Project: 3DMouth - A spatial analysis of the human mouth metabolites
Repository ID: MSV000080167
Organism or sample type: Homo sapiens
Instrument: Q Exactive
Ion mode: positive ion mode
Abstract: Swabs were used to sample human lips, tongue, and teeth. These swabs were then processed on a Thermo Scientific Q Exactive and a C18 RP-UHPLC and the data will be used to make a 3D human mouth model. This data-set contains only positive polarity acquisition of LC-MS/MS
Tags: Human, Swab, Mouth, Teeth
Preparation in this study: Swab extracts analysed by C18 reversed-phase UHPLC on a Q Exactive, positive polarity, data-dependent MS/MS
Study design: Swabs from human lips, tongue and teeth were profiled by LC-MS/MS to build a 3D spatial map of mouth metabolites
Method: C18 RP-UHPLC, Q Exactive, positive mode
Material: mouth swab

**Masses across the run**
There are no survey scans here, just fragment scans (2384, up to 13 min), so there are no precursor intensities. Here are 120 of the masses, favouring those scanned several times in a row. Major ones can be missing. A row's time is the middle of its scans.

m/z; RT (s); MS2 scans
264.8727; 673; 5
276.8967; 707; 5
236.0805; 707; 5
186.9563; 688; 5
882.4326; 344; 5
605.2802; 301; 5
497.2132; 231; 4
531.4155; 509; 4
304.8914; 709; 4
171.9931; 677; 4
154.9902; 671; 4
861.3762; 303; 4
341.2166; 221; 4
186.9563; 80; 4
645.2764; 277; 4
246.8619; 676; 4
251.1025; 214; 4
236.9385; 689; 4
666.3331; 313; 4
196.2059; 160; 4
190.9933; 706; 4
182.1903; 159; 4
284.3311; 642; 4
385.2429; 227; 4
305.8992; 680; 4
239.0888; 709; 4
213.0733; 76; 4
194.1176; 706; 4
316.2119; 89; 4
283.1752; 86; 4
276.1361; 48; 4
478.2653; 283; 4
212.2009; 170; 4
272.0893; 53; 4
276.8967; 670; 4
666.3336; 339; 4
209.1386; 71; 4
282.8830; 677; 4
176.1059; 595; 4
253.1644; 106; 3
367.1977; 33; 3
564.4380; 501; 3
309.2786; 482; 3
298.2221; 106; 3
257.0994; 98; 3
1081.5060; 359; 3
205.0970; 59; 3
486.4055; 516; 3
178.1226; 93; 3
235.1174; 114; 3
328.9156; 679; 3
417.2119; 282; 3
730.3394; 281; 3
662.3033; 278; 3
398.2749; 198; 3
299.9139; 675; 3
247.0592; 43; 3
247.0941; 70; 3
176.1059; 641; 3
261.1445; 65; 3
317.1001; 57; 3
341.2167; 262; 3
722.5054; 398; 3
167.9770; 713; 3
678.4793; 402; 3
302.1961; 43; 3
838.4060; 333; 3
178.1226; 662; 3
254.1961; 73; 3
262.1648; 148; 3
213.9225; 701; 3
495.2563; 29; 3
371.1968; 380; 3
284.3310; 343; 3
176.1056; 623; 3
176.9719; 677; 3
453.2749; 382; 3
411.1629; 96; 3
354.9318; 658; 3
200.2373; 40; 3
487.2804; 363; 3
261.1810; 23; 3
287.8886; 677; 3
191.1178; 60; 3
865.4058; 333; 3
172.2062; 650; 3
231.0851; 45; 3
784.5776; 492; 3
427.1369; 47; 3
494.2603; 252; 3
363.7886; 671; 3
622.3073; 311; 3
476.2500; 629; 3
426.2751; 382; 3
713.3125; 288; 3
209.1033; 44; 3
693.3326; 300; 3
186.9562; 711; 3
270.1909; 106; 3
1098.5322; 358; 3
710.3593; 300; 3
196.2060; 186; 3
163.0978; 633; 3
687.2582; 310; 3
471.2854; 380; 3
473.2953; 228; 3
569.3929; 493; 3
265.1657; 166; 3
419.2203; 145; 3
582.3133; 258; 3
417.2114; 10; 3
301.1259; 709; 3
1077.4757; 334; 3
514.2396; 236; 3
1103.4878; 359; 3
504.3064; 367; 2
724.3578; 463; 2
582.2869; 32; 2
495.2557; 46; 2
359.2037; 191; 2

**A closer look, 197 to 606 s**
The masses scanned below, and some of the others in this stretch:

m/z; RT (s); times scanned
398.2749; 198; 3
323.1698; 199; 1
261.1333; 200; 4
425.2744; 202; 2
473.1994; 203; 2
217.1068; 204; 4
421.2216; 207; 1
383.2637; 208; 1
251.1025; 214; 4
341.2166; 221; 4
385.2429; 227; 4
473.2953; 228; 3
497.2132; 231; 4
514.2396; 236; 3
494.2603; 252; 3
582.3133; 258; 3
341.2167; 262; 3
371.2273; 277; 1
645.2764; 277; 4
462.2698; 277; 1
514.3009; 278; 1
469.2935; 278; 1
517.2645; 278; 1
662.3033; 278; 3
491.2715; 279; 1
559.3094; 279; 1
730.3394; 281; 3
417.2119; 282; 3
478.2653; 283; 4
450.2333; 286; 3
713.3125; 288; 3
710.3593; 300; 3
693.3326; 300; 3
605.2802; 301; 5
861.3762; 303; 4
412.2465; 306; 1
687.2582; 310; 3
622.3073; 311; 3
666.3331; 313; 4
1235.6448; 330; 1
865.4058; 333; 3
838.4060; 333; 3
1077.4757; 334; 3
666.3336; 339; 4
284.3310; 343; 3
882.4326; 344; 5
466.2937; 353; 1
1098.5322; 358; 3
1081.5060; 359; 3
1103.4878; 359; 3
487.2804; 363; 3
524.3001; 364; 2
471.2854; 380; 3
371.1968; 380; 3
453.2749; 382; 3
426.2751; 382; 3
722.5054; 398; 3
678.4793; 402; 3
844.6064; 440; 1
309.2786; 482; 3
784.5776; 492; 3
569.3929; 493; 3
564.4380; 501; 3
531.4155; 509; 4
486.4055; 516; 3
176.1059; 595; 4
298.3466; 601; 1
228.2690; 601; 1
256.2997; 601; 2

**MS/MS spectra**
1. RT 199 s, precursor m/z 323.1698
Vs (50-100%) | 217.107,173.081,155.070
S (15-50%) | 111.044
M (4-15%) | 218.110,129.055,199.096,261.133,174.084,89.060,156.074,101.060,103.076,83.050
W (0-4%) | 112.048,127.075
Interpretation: Ion formula C14H27O8+; adduct and structure open. Likely class: Fatty Acyls.
Peak assignments: 83.050 C5H7O+; 89.060 C4H9O2+; 101.060 C5H9O2+; 103.076 C5H11O2+; 111.044 C6H7O2+; 129.055 C6H9O3+; 217.107 C10H17O5+; 261.133 C12H21O6+ loss of C2H6O2

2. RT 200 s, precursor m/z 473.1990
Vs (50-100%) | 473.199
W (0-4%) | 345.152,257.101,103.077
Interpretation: C20H34NaO11+; most likely C20H34O11 as [M+Na]+. No structure assigned. This ion alone may not settle the call.
Peak assignments: 345.152 C14H26NaO8+; 473.199 C20H34NaO11+ precursor

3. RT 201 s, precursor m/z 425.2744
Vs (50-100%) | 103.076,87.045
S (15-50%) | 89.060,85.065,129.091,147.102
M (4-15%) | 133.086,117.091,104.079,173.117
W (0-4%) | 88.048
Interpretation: C20H41O9+; most likely C20H40O9 as [M+H]+. No structure assigned. Likely class: Organooxygen compounds.
Candidates for C20H40O9 [M+H]+, with the chance of each: C=CCOCCOCCOCCOCCOCCOCCOCCOCCOC 0.47; C=C(C)OCCOCCOCCOCCOCCOCCOCCOCCOC (in silico) 0.03; none of these 0.50
Peak assignments: 85.065 C5H9O+; 87.045 C4H7O2+; 89.060 C4H9O2+; 103.076 C5H11O2+; 117.091 C6H13O2+; 129.091 C7H13O2+; 147.102 C7H15O3+; 173.117 C9H17O3+

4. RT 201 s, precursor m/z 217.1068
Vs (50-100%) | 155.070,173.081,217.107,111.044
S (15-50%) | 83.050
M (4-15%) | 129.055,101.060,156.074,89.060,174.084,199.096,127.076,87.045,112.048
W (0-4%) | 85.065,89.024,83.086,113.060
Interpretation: Ion formula C10H17O5+; adduct and structure open. Possibly formed in the source.
Peak assignments: 83.050 C5H7O+; 87.045 C4H7O2+; 89.060 C4H9O2+; 101.060 C5H9O2+; 111.044 C6H7O2+; 127.076 C7H11O2+ loss of C3H6O3; 129.055 C6H9O3+ loss of C4H8O2; 199.096 C10H15O4+ loss of H2O; 217.107 C10H17O5+ precursor

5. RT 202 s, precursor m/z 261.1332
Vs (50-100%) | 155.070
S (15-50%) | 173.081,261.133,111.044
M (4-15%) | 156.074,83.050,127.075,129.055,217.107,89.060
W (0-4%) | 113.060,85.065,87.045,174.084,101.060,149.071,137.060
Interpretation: Ion formula C12H21O6+; adduct and structure open. Possibly formed in the source.
Peak assignments: 83.050 C5H7O+; 89.060 C4H9O2+; 111.044 C6H7O2+; 127.075 C7H11O2+; 129.055 C6H9O3+; 217.107 C10H17O5+ loss of C2H4O; 261.133 C12H21O6+ precursor

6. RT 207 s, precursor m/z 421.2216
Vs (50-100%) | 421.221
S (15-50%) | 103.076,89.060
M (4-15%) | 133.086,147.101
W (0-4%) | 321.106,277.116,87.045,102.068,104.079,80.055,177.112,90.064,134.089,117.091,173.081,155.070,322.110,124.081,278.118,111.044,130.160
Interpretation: Ion formula probably C18H38KO8+. This ion alone may not settle the call.
Peak assignments: 87.045 C4H7O2+; 89.060 C4H9O2+; 103.076 C5H11O2+; 147.101 C7H15O3+; 177.112 C8H17O4+; 421.221 C18H38KO8+ precursor

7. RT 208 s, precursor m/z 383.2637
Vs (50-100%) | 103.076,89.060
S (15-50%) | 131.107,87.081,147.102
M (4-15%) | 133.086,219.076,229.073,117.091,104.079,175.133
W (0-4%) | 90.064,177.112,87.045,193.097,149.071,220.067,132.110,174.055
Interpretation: Tentatively CCCOCCOCCOCCOCCOCCOCCOCCOC (C18H38O8, [M+H]+). Likely class: Organooxygen compounds.
Candidates for C18H38O8 [M+H]+, with the chance of each: CCCOCCOCCOCCOCCOCCOCCOCCOC 0.52; COCCOCCOCCOCCOCCOCCOCCOC(C)C 0.13; none of these 0.35
Peak assignments: 87.081 C5H11O+; 89.060 C4H9O2+; 103.076 C5H11O2+; 117.091 C6H13O2+; 131.107 C7H15O2+; 147.102 C7H15O3+; 175.133 C9H19O3+

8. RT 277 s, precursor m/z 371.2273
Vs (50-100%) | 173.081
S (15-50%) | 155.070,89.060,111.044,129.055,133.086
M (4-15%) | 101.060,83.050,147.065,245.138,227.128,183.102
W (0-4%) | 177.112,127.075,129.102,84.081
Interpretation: Tentatively Octaethylene glycol, OCCOCCOCCOCCOCCOCCOCCOCCO (C16H34O9, [M+H]+).
Candidates for C16H34O9 [M+H]+, with the chance of each: Octaethylene glycol, OCCOCCOCCOCCOCCOCCOCCOCCO 0.65; none of these 0.35
Peak assignments: 83.050 C5H7O+; 89.060 C4H9O2+; 101.060 C5H9O2+; 111.044 C6H7O2+; 129.055 C6H9O3+; 147.065 C6H11O4+; 183.102 C10H15O3+

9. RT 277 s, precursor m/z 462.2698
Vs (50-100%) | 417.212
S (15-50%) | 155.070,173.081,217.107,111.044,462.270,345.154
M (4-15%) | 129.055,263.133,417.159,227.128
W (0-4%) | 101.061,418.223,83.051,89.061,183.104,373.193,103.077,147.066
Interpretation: Neutral losses: C2H7N to 417.212. Candidate ion formulas, none certain: C22H40NO9+ 0.45. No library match.

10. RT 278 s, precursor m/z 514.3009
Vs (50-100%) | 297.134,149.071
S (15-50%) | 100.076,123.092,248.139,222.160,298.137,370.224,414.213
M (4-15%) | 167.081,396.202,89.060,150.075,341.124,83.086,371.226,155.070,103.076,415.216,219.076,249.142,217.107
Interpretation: Ion formula probably C27H40N5O5+.
Peak assignments: 83.086 C6H11+; 100.076 C5H10NO+; 103.076 C5H11O2+; 123.092 C7H11N2+; 149.071 C8H9N2O+; 167.081 C8H11N2O2+; 217.107 C10H17O5+; 219.076 C11H11N2O3+; 222.160 C12H20N3O+; 248.139 C13H18N3O2+; 297.134 C16H17N4O2+; 341.124 C17H17N4O4+; 370.224 C20H28N5O2+; 396.202 C21H26N5O3+; 414.213 C21H28N5O4+

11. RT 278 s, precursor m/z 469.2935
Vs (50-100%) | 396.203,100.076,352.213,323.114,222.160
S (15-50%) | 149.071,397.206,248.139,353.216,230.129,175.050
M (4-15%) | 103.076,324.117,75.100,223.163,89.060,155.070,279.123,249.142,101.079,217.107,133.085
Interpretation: C25H37N6O3+; most likely C25H36N6O3 as [M+H]+. No structure assigned.
Peak assignments: 100.076 C5H10NO+; 103.076 C5H11O2+; 149.071 C8H9N2O+; 175.050 C9H7N2O2+; 222.160 C12H20N3O+; 230.129 C13H16N3O+; 248.139 C13H18N3O2+; 352.213 C20H26N5O+; 396.203 C21H26N5O3+ loss of C4H11N

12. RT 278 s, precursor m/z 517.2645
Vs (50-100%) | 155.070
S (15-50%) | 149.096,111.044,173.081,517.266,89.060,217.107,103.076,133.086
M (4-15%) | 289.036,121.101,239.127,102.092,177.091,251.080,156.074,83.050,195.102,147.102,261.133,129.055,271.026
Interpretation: Fragments with one fitting formula: 121.101 C9H13+, 89.060 C4H9O2+, 83.050 C5H7O+. Candidate ion formulas, none certain: C26H37N4O7+ 0.09. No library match.

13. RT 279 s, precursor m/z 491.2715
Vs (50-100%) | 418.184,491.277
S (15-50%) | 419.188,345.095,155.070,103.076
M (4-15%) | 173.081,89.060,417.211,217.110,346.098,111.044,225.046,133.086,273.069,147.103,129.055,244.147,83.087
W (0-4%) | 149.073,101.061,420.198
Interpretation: Ion formula probably C25H36N6NaO3+. This ion alone may not settle the call.
Peak assignments: 103.076 C5H11O2+; 111.044 C6H7O2+; 129.055 C6H9O3+; 418.184 C21H25N5NaO3+ loss of C4H11N; 491.277 C25H36N6NaO3+ precursor

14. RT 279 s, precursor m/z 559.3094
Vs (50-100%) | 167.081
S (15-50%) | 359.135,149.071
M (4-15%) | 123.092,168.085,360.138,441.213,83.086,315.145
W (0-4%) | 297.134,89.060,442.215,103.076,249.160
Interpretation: Fragments with one fitting formula: 123.092 C7H11N2+, 83.086 C6H11+. Formula: undetermined. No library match.

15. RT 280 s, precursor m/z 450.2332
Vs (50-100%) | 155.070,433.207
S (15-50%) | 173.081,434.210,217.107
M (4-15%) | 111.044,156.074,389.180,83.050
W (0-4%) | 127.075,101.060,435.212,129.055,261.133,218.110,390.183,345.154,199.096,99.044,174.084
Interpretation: Likely 1,4,7,14,17,20-hexaoxacyclohexacosane-8,13,21,26-tetrone, O=C1CCCCC(=O)OCCOCCOC(=O)CCCCC(=O)OCCOCCO1 (C20H32O10, [M+NH4]+). Likely class: Carboxylic acids and derivatives.
Candidates for C20H32O10 [M+NH4]+, with the chance of each: 1,4,7,14,17,20-hexaoxacyclohexacosane-8,13,21,26-tetrone, O=C1CCCCC(=O)OCCOCCOC(=O)CCCCC(=O)OCCOCCO1 0.74; none of these 0.26
Peak assignments: 83.050 C5H7O+; 111.044 C6H7O2+; 217.107 C10H17O5+; 389.180 C18H29O9+ loss of C2H7NO; 433.207 C20H33O10+ loss of NH3

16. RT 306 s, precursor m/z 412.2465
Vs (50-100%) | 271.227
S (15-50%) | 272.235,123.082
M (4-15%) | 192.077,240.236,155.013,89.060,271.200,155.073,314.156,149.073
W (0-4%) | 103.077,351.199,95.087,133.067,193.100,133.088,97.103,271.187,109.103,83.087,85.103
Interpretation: [M+H]+ of LPE 13:0, C18H38NO7P (rule-based lipid annotation).
Peak assignments: 89.060 C4H9O2+; 271.227 C16H31O3+

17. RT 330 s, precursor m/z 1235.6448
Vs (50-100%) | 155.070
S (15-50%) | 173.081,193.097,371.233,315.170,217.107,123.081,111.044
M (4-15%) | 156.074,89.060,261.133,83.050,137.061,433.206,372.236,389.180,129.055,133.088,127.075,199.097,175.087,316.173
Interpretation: Fragments with one fitting formula: 89.060 C4H9O2+, 83.050 C5H7O+. Formula: undetermined. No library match.

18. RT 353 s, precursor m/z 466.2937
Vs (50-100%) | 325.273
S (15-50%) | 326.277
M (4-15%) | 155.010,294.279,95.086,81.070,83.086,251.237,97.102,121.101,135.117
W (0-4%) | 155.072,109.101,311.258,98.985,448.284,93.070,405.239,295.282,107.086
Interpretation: Fragments are those of a lysophosphatidylethanolamine. Mass fits LPE 17:1, C22H44NO7P, as [M+H]+. The chain is known only by its carbons and double bonds.
Peak assignments: 81.070 C6H9+; 83.086 C6H11+; 95.086 C7H11+; 97.102 C7H13+; 121.101 C9H13+; 135.117 C10H15+; 155.010 C3H8O5P+; 251.237 C17H31O+; 294.279 C19H36NO+; 325.273 C20H37O3+

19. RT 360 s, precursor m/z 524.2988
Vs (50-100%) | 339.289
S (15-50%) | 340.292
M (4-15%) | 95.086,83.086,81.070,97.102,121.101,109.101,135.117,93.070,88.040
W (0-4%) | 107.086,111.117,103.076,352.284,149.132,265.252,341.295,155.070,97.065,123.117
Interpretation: Level 3: C24H46NO9P | [M+H]+ | LPS 18:1 or isomer.
Peak assignments: 81.070 C6H9+; 88.040 C3H6NO2+; 93.070 C7H9+; 97.065 C6H9O+; 109.101 C8H13+; 121.101 C9H13+; 265.252 C18H33O+; 339.289 C21H39O3+; 352.284 C21H38NO3+

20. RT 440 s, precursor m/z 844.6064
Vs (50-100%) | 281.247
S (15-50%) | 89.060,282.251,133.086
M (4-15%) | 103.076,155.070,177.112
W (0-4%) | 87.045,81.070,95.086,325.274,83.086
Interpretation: Ion formula probably C42H86NO15+.
Candidates for C42H82O15 [M+NH4]+, with the chance of each: CCCCCCC=CCCCCCCCC(=O)OCCOCCOCCOCCOCCOCCOCCOCCOCCOCCOCCOCCOCCO (in silico) 0.13; none of these 0.87
Peak assignments: 89.060 C4H9O2+; 103.076 C5H11O2+; 177.112 C8H17O4+; 281.247 C18H33O2+

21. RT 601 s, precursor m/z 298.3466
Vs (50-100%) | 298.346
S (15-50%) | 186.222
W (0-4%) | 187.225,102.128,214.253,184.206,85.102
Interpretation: Ion formula C20H44N+; adduct and structure open. Likely class: Organonitrogen compounds.
Peak assignments: 102.128 C6H16N+; 186.222 C12H28N+; 298.346 C20H44N+ precursor

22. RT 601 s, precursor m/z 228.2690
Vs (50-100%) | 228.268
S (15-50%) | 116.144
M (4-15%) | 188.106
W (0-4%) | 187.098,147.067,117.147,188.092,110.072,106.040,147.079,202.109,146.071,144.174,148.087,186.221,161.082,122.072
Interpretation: Ion formula C15H34N+; adduct and structure open. Likely class: Organonitrogen compounds.
Peak assignments: 116.144 C7H18N+; 228.268 C15H34N+ precursor

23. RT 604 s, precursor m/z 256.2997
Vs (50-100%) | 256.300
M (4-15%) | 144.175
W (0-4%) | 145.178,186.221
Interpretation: Ion formula C17H38N+; adduct and structure open. Likely class: Organonitrogen compounds.
Peak assignments: 144.175 C9H22N+; 186.221 C12H28N+ loss of C5H10; 256.300 C17H38N+ precursor

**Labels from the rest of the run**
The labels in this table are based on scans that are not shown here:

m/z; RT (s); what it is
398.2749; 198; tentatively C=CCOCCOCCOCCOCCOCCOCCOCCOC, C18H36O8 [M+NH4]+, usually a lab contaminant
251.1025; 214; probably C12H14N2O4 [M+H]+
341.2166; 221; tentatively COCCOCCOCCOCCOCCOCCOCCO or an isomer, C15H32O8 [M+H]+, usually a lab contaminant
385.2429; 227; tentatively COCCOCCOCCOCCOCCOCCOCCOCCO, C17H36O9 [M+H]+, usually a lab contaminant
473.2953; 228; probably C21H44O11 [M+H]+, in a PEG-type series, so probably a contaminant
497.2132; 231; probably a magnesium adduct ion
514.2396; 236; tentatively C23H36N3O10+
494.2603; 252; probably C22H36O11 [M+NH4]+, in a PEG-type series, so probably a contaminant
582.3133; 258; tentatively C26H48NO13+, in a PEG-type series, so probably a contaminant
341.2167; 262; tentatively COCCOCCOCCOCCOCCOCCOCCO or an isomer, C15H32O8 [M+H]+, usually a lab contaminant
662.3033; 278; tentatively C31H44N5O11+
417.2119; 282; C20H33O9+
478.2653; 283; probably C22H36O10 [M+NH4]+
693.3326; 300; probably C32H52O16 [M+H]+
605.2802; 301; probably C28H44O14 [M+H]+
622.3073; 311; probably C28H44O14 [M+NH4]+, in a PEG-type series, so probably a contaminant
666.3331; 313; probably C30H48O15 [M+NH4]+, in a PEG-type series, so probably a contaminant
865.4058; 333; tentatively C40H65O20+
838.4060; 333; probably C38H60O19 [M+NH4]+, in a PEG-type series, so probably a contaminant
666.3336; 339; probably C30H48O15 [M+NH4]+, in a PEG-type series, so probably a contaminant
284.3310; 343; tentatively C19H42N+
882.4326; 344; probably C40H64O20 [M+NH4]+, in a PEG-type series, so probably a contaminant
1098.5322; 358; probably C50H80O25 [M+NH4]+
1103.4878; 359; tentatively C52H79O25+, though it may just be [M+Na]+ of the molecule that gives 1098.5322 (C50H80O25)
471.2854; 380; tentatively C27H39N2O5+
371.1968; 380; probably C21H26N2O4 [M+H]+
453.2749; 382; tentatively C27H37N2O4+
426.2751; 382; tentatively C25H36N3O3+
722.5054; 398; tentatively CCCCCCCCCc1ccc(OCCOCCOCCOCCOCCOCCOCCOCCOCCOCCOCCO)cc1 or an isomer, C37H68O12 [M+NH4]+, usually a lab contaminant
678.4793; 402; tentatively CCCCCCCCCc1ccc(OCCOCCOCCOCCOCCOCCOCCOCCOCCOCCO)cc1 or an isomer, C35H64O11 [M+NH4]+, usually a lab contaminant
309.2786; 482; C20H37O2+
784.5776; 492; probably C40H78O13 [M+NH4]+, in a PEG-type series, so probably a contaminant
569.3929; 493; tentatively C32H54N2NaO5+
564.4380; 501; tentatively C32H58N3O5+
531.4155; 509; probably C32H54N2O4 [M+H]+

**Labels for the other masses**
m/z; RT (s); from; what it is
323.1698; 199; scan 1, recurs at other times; C14H27O8+ (perhaps background, or a peak's tail)
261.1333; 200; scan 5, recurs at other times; probably C12H21O6+ (perhaps background, or a peak's tail)
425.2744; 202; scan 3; probably C20H40O9 [M+H]+, in a PEG-type series, so probably a contaminant
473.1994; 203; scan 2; probably C20H34O11 [M+Na]+
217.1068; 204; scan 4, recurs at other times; C10H17O5+ (perhaps background, or a peak's tail)
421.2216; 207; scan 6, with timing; probably [M+K]+ of the molecule that gives 383.2637 (tentatively CCCOCCOCCOCCOCCOCCOCCOCCOC), usually a lab contaminant
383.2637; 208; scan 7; tentatively CCCOCCOCCOCCOCCOCCOCCOCCOC, C18H38O8 [M+H]+, usually a lab contaminant
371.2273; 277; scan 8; tentatively Octaethylene glycol, C16H34O9 [M+H]+, usually a lab contaminant
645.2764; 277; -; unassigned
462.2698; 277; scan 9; unassigned
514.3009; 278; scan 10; tentatively C27H40N5O5+
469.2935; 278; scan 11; probably C25H36N6O3 [M+H]+
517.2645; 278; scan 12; unassigned
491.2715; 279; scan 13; tentatively C25H36N6NaO3+
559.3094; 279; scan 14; unassigned
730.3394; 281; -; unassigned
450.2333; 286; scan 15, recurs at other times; likely 1,4,7,14,17,20-hexaoxacyclohexacosane-8,13,21,26-tetrone, C20H32O10 [M+NH4]+, usually a lab contaminant (perhaps background, or a peak's tail)
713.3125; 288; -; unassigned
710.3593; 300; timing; probably [M+NH4]+ of the molecule that gives 693.3326 (C32H52O16)
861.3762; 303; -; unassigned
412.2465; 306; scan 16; LPE 13:0, C18H38NO7P [M+H]+
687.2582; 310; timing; probably [M+K]+ of the molecule that gives 666.3331 (C30H48O15), in a PEG-type series, so probably a contaminant
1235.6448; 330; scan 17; unassigned
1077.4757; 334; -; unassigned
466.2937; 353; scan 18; LPE 17:1, C22H44NO7P [M+H]+
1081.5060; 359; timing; probably [M+H]+ of the molecule that gives 1098.5322 (C50H80O25)
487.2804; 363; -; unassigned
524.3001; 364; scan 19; tentatively LPS 18:1 or an isomer, C24H46NO9P [M+H]+
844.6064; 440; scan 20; tentatively C42H86NO15+
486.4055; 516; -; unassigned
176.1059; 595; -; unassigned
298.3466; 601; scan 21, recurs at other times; C20H44N+ (perhaps background, or a peak's tail)
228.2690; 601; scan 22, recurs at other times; C15H34N+ (perhaps background, or a peak's tail)
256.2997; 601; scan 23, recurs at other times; C17H38N+ (perhaps background, or a peak's tail)

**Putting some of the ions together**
- At 208 s, 2 masses probably come from one molecule, tentatively CCCOCCOCCOCCOCCOCCOCCOCCOC (C18H38O8), usually a lab contaminant: 383.2637 [M+H]+ and 421.2216 [M+K]+.
- At 300 s, 2 masses probably come from one molecule, C32H52O16: 693.3326 [M+H]+ and 710.3593 [M+NH4]+.
- At 313 s, 2 masses probably come from one molecule, C30H48O15, in a PEG-type series, so probably a contaminant: 666.3331 [M+NH4]+ and 687.2582 [M+K]+.
- At 358 s, 2 masses probably come from one molecule, C50H80O25: 1098.5322 [M+NH4]+ and 1081.5060 [M+H]+.